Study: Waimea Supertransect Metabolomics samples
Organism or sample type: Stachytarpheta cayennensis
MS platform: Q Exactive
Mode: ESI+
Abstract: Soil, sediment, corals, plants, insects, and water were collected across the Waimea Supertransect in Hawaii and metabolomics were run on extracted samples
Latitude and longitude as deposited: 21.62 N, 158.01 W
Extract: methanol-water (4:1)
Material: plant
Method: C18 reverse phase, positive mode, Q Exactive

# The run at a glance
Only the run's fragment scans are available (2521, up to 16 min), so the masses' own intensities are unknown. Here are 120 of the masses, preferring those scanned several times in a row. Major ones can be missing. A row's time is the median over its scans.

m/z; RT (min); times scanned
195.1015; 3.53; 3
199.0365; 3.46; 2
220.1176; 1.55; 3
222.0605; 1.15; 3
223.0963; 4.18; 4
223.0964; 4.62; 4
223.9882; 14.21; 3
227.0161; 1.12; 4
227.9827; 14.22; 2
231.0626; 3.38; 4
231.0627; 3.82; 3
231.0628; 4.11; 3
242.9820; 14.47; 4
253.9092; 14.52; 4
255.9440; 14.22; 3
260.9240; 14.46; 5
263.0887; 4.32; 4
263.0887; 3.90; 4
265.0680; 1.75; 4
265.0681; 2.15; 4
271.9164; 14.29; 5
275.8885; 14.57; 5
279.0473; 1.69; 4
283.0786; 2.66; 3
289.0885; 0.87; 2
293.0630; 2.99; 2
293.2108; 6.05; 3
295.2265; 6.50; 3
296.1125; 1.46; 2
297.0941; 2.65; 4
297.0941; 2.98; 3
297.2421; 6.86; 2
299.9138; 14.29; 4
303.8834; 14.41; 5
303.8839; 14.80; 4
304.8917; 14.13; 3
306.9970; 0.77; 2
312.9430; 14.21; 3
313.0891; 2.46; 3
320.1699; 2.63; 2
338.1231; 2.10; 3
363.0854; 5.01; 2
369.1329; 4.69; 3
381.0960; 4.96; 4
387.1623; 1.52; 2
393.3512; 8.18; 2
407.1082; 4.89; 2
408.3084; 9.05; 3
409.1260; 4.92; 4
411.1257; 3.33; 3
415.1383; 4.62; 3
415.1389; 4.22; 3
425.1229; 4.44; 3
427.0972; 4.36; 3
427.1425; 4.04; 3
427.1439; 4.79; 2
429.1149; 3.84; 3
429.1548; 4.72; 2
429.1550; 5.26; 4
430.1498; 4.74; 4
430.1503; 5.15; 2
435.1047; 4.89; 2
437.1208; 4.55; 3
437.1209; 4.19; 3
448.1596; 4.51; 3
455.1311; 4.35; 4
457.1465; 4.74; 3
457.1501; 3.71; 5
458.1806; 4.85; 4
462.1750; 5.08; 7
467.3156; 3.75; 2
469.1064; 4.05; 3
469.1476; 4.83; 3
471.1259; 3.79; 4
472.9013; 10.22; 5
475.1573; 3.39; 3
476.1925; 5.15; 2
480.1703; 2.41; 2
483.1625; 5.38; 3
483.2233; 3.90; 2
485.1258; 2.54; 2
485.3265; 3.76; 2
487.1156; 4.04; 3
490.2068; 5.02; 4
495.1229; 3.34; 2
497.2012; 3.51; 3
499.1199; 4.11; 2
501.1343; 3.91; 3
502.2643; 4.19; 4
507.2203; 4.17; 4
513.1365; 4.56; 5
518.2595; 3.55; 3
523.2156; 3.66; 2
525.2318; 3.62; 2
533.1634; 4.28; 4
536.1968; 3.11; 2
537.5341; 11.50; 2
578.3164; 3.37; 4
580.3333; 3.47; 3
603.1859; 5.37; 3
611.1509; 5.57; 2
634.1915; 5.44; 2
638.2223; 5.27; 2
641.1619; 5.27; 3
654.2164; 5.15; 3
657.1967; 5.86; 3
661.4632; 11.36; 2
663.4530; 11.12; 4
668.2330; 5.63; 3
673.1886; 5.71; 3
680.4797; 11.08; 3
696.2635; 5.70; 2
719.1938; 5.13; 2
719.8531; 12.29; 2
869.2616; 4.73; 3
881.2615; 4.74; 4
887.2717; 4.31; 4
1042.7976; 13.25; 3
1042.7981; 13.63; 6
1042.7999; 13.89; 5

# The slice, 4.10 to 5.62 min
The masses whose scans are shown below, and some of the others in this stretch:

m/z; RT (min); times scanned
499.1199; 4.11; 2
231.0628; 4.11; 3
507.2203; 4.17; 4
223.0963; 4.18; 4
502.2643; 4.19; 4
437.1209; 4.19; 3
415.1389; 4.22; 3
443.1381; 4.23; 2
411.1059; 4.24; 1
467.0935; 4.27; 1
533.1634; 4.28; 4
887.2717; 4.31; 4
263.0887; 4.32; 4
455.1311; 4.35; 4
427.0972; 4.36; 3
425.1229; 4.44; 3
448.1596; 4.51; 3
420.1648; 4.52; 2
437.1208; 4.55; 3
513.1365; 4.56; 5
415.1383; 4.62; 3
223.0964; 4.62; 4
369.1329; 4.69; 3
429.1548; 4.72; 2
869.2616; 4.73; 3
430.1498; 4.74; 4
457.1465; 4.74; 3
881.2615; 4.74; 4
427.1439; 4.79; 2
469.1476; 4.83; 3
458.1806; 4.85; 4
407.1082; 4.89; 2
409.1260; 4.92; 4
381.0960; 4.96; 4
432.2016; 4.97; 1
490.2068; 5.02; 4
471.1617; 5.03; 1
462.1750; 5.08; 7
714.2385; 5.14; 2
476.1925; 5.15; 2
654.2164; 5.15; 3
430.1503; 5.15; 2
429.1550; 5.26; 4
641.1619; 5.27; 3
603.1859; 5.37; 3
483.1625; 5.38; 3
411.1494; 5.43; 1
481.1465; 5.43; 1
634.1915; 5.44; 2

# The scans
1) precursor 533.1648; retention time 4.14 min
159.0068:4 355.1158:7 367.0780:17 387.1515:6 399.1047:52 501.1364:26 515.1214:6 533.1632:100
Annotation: Tentative composition C24H30NaO12+. Confidence 0.79.
Fragment ions: 355.1158 C18H20NaO6+ (loss of C6H10O6) | 399.1047 C19H20NaO8+ (loss of C5H10O4) | 501.1364 C23H26NaO11+ (loss of CH4O) | 533.1632 C24H30NaO12+ (precursor)

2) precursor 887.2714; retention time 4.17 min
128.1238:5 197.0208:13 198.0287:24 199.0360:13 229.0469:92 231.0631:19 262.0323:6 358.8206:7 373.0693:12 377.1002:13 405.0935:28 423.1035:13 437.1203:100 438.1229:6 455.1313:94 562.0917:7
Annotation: Tentative composition C44H48NaO18+. Confidence 0.70.
Fragment ions: 197.0208 C10H6NaO3+ | 198.0287 C10H7NaO3+• | 199.0360 C10H8NaO3+ | 229.0469 C11H10NaO4+ | 231.0631 C11H12NaO4+ | 373.0693 C20H14NaO6+ | 377.1002 C20H18NaO6+ | 437.1203 C22H22NaO8+ | 455.1313 C22H24NaO9+

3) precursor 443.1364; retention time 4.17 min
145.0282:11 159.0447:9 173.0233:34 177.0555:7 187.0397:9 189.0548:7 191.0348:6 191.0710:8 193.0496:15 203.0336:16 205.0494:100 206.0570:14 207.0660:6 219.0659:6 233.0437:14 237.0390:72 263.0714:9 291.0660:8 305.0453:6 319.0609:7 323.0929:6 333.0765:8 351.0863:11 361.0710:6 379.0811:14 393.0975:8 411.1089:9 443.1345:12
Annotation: Likely metal adduct ion. Confidence 0.62.

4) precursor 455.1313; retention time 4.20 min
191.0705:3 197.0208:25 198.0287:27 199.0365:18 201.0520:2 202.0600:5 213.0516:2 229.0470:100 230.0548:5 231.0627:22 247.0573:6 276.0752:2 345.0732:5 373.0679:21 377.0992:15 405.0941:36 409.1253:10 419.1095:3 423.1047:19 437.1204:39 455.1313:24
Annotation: Tentative composition C22H24NaO9+. Confidence 0.66.
Fragment ions: 197.0208 C10H6NaO3+ | 198.0287 C10H7NaO3+• | 199.0365 C10H8NaO3+ | 229.0470 C11H10NaO4+ | 231.0627 C11H12NaO4+ | 247.0573 C11H12NaO5+ | 377.0992 C20H18NaO6+ (loss of C2H6O3) | 409.1253 C21H22NaO7+ (loss of CH2O2) | 423.1047 C21H20NaO8+ (loss of CH4O) | 437.1204 C22H22NaO8+ (loss of H2O) | 455.1313 C22H24NaO9+ (precursor)

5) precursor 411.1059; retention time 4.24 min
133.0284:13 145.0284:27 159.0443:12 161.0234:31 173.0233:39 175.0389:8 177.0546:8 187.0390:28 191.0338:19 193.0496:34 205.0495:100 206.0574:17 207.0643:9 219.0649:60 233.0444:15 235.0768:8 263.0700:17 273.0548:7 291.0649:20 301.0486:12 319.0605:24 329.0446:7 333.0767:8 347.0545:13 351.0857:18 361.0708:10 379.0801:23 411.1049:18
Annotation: Tentative composition C22H19O8+. Confidence 0.50.
Fragment ions: 133.0284 C8H5O2+ | 145.0284 C9H5O2+ | 159.0443 C10H7O2+ | 161.0234 C9H5O3+ | 175.0389 C10H7O3+ | 177.0546 C10H9O3+ | 187.0390 C11H7O3+ | 191.0338 C10H7O4+ | 193.0496 C10H9O4+ | 205.0495 C11H9O4+ | 206.0574 C11H10O4+• | 219.0649 C12H11O4+ (loss of C10H8O4) | 233.0444 C12H9O5+ (loss of C10H10O3) | 235.0768 C16H11O2+ (loss of C6H8O6) | 263.0700 C17H11O3+ (loss of C5H8O5) | 291.0649 C18H11O4+ (loss of C4H8O4) | 319.0605 C19H11O5+ (loss of C3H8O3) | 333.0767 C20H13O5+ (loss of C2H6O3) | 347.0545 C20H11O6+ | 361.0708 C21H13O6+ | 411.1049 C22H19O8+ (precursor)

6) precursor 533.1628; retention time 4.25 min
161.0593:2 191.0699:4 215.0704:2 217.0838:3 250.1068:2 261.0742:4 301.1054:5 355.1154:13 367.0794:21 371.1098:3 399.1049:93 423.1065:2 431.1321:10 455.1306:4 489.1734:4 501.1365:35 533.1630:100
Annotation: Tentative composition C24H30NaO12+. Confidence 0.79.
Fragment ions: 191.0699 C11H11O3+ | 301.1054 C15H18NaO5+ | 355.1154 C18H20NaO6+ (loss of C6H10O6) | 367.0794 C18H16NaO7+ (loss of C6H14O5) | 399.1049 C19H20NaO8+ (loss of C5H10O4) | 431.1321 C20H24NaO9+ (loss of C4H6O3) | 455.1306 C22H24NaO9+ (loss of C2H6O3) | 489.1734 C23H30NaO10+ (loss of CO2) | 501.1365 C23H26NaO11+ (loss of CH4O) | 533.1630 C24H30NaO12+ (precursor)

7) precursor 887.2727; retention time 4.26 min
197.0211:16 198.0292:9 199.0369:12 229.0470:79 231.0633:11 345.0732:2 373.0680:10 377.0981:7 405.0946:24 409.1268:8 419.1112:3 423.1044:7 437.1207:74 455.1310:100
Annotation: Tentative composition C44H48NaO18+. Confidence 0.70.
Fragment ions: 197.0211 C10H6NaO3+ | 199.0369 C10H8NaO3+ | 229.0470 C11H10NaO4+ | 231.0633 C11H12NaO4+ | 373.0680 C20H14NaO6+ | 405.0946 C21H18NaO7+ | 409.1268 C21H22NaO7+ | 423.1044 C21H20NaO8+ | 437.1207 C22H22NaO8+ | 455.1310 C22H24NaO9+

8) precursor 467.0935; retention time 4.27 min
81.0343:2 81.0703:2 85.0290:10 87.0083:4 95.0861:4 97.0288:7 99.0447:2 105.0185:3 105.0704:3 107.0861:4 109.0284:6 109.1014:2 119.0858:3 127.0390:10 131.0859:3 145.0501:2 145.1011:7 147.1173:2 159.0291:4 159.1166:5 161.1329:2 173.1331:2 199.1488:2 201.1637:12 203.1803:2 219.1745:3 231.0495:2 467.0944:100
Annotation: By mass alone: 173.1331 C13H17+, 161.1329 C12H17+, 159.1166 C12H15+, 159.0291 C6H7O5+, 147.1173 C11H15+, 145.1011 C11H13+, 145.0501 C6H9O4+, 131.0859 C10H11+, 127.0390 C6H7O3+, 119.0858 C9H11+, 109.1014 C8H13+, 109.0284 C6H5O2+, 107.0861 C8H11+, 105.0704 C8H9+, 105.0185 C3H5O4+, 99.0447 C5H7O2+, 97.0288 C5H5O2+, 95.0861 C7H11+, 87.0083 C3H3O3+, 85.0290 C4H5O2+, 81.0703 C6H9+. Ranked ion formulas (unconfirmed): C20H23N2O7S2+ 0.18; C17H24O13P+ 0.14. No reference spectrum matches.

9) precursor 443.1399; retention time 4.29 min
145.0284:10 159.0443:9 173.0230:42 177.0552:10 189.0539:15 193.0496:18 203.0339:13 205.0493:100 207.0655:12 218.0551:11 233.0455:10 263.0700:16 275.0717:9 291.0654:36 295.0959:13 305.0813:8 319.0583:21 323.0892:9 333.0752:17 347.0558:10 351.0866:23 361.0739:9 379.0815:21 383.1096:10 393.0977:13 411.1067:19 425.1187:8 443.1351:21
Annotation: Likely metal adduct ion. Confidence 0.62.

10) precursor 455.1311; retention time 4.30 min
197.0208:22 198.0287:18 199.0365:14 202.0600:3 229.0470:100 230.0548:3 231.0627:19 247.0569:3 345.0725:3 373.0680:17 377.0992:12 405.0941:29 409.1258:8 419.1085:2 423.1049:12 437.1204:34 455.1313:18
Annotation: Tentative composition C22H24NaO9+. Confidence 0.66.
Fragment ions: 197.0208 C10H6NaO3+ | 198.0287 C10H7NaO3+• | 199.0365 C10H8NaO3+ | 229.0470 C11H10NaO4+ | 231.0627 C11H12NaO4+ | 377.0992 C20H18NaO6+ (loss of C2H6O3) | 409.1258 C21H22NaO7+ (loss of CH2O2) | 423.1049 C21H20NaO8+ (loss of CH4O) | 437.1204 C22H22NaO8+ (loss of H2O) | 455.1313 C22H24NaO9+ (precursor)

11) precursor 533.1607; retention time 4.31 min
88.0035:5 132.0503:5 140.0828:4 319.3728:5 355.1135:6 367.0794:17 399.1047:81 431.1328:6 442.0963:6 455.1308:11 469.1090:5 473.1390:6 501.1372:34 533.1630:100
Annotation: Tentative composition C24H30NaO12+. Confidence 0.79.
Fragment ions: 367.0794 C18H16NaO7+ (loss of C6H14O5) | 399.1047 C19H20NaO8+ (loss of C5H10O4) | 431.1328 C20H24NaO9+ (loss of C4H6O3) | 455.1308 C22H24NaO9+ (loss of C2H6O3) | 501.1372 C23H26NaO11+ (loss of CH4O) | 533.1630 C24H30NaO12+ (precursor)

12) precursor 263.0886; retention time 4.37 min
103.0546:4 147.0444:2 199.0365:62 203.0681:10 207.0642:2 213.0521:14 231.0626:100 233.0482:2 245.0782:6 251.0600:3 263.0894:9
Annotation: Ion formula C12H16NaO5+; adduct and structure open. This ion alone may not settle the call. Confidence 0.91.
Fragment ions: 203.0681 C10H12NaO3+ (loss of C2H4O2) | 231.0626 C11H12NaO4+ (loss of CH4O) | 245.0782 C12H14NaO4+ (loss of H2O) | 263.0894 C12H16NaO5+ (precursor)

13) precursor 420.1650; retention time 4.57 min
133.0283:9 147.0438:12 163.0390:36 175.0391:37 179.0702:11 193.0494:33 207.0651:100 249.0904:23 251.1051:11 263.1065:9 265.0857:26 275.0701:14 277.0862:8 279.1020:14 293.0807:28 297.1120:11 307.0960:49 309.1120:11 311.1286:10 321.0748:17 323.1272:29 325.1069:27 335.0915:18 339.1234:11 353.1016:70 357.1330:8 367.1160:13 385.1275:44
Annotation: Ion C21H26NO8+, likely [M+NH4]+ of C21H22O8; structure open. Confidence 0.99.
Fragment ions: 133.0283 C8H5O2+ | 147.0438 C9H7O2+ | 163.0390 C9H7O3+ | 175.0391 C10H7O3+ | 179.0702 C10H11O3+ | 193.0494 C10H9O4+ | 207.0651 C11H11O4+ | 263.1065 C18H15O2+ | 275.0701 C18H11O3+ | 277.0862 C18H13O3+ | 279.1020 C18H15O3+ | 293.0807 C18H13O4+ | 297.1120 C18H17O4+ (loss of C3H9NO4) | 307.0960 C19H15O4+ | 309.1120 C19H17O4+ | 311.1286 C19H19O4+ (loss of C2H7NO4) | 325.1069 C19H17O5+ | 335.0915 C20H15O5+ | 339.1234 C20H19O5+ | 353.1016 C20H17O6+ | 357.1330 C20H21O6+ (loss of CH5NO2)

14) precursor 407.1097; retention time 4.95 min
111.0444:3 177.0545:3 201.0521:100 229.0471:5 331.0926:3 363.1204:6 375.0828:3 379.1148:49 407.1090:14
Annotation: Ion formula C21H20NaO7+; adduct and structure open. This ion alone may not settle the call. Confidence 0.97.
Fragment ions: 201.0521 C10H10NaO3+ | 229.0471 C11H10NaO4+ (loss of C10H10O3) | 363.1204 C20H20NaO5+ (loss of CO2) | 379.1148 C20H20NaO6+ (loss of CO) | 407.1090 C21H20NaO7+ (precursor)

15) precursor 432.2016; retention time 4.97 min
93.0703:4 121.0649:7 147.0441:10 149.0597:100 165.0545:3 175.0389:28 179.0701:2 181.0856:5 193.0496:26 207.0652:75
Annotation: Ion formula C23H30NO7+; adduct and structure open. Confidence 0.96.
Fragment ions: 93.0703 C7H9+ | 121.0649 C8H9O+ | 147.0441 C9H7O2+ | 149.0597 C9H9O2+ | 175.0389 C10H7O3+ | 181.0856 C10H13O3+ | 193.0496 C10H9O4+ | 207.0652 C11H11O4+

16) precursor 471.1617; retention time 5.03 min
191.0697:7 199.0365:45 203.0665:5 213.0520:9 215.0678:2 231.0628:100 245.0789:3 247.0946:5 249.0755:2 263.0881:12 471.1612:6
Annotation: Ion C23H28NaO9+, likely [M+Na]+ of C23H28O9; structure open. Confidence 0.92.
Fragment ions: 191.0697 C11H11O3+ | 199.0365 C10H8NaO3+ | 213.0520 C11H10NaO3+ | 231.0628 C11H12NaO4+ | 247.0946 C12H16NaO4+ | 471.1612 C23H28NaO9+ (precursor)

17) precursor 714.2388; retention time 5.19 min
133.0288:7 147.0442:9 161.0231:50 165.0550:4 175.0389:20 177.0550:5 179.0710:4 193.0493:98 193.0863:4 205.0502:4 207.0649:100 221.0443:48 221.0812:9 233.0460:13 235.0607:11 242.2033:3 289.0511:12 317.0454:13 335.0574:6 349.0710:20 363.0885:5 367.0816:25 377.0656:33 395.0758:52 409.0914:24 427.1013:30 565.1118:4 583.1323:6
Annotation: Ion C35H40NO15+, likely [M+NH4]+ of C35H36O15; structure open. Confidence 0.90.
Fragment ions: 133.0288 C8H5O2+ | 147.0442 C9H7O2+ | 161.0231 C9H5O3+ | 165.0550 C9H9O3+ | 175.0389 C10H7O3+ | 177.0550 C10H9O3+ | 179.0710 C10H11O3+ | 193.0493 C10H9O4+ | 193.0863 C11H13O3+ | 207.0649 C11H11O4+ | 221.0443 C11H9O5+ | 221.0812 C12H13O4+ | 235.0607 C12H11O5+ | 349.0710 C20H13O6+ | 367.0816 C20H15O7+ | 377.0656 C21H13O7+ | 395.0758 C21H15O8+ | 409.0914 C22H17O8+

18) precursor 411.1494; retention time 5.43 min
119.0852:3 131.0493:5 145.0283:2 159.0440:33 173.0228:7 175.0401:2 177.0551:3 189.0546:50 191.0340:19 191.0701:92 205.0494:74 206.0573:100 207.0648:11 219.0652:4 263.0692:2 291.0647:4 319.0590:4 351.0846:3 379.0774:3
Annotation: Formula only (level 4): C16H26O12, [M+H]+.
Fragment ions: 131.0493 C9H7O+ | 159.0440 C10H7O2+ | 189.0546 C11H9O3+ | 191.0340 C10H7O4+ | 191.0701 C11H11O3+ | 205.0494 C11H9O4+ | 206.0573 C11H10O4+• | 207.0648 C11H11O4+ | 219.0652 C12H11O4+

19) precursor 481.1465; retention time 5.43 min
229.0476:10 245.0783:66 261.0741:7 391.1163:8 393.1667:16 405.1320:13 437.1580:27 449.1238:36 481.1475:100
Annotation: Ion C24H26NaO9+, likely [M+Na]+ of C24H26O9; structure open. Confidence 0.93.
Fragment ions: 229.0476 C11H10NaO4+ | 245.0783 C12H14NaO4+ | 261.0741 C12H14NaO5+ | 391.1163 C21H20NaO6+ (loss of C3H6O3) | 393.1667 C22H26NaO5+ (loss of C2O4) | 405.1320 C22H22NaO6+ (loss of C2H4O3) | 437.1580 C23H26NaO7+ (loss of CO2) | 481.1475 C24H26NaO9+ (precursor)

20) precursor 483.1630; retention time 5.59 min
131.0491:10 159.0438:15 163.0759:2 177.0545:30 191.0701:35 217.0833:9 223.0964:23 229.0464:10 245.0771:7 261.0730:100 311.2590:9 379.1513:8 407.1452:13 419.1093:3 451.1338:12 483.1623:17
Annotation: Ion C24H28NaO9+, likely [M+Na]+ of C24H28O9; structure open. This scan alone may not settle the call. Confidence 0.77.
Fragment ions: 131.0491 C9H7O+ | 159.0438 C10H7O2+ | 177.0545 C10H9O3+ | 191.0701 C11H11O3+ | 217.0833 C11H14NaO3+ | 223.0964 C12H15O4+ | 261.0730 C12H14NaO5+ | 379.1513 C21H24NaO5+ (loss of C3H4O4) | 483.1623 C24H28NaO9+ (precursor)

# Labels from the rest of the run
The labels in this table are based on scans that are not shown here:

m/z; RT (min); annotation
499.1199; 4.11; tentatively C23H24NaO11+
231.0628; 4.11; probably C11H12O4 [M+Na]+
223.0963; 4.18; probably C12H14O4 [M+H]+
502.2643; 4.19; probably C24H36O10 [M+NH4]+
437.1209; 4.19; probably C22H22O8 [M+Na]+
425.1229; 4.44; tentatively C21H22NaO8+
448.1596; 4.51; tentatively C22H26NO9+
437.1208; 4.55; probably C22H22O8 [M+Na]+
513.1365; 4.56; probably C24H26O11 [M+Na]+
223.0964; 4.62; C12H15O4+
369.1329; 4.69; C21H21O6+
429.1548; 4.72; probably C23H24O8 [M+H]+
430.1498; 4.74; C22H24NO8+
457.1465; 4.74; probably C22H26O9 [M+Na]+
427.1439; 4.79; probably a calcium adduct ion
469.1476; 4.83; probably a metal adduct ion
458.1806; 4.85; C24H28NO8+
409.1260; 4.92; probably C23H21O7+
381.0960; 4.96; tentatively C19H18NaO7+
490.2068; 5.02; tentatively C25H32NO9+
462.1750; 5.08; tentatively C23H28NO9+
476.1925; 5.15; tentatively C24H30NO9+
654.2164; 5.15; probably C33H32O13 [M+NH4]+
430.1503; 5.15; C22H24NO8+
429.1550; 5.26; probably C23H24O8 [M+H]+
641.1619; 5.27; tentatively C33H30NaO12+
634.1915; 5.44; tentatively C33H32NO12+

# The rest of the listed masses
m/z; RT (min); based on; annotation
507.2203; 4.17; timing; probably [M+Na]+ of the molecule that gives 502.2643 (C24H36O10)
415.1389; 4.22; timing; probably [M+H]+ of the molecule that gives 437.1209 (C22H22O8)
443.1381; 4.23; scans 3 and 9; probably a metal adduct ion
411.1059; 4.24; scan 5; tentatively C22H19O8+
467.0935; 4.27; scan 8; unknown
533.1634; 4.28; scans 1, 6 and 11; tentatively C24H30NaO12+
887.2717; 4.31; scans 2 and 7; tentatively C44H48NaO18+
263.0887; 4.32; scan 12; probably C12H16NaO5+
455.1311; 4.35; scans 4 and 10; tentatively C22H24NaO9+
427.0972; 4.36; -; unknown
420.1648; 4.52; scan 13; probably C21H22O8 [M+NH4]+
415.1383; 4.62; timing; probably [M+H]+ of the molecule that gives 437.1208 (C22H22O8)
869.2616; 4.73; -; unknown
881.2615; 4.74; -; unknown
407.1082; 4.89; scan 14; probably C21H20NaO7+
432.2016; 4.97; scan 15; C23H30NO7+
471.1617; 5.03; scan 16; probably C23H28O9 [M+Na]+
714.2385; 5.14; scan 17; probably C35H36O15 [M+NH4]+
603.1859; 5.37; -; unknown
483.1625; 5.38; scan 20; probably C24H28O9 [M+Na]+
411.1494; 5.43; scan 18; probably C16H26O12 [M+H]+
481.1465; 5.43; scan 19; probably C24H26O9 [M+Na]+

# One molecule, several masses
- At 4.19 min, 2 masses probably come from one molecule, C24H36O10: 502.2643 [M+NH4]+ and 507.2203 [M+Na]+.
- At 4.19 min, 2 masses probably come from one molecule, C22H22O8: 437.1209 [M+Na]+ and 415.1389 [M+H]+.
- At 4.55 min, 2 masses probably come from one molecule, C22H22O8: 437.1208 [M+Na]+ and 415.1383 [M+H]+.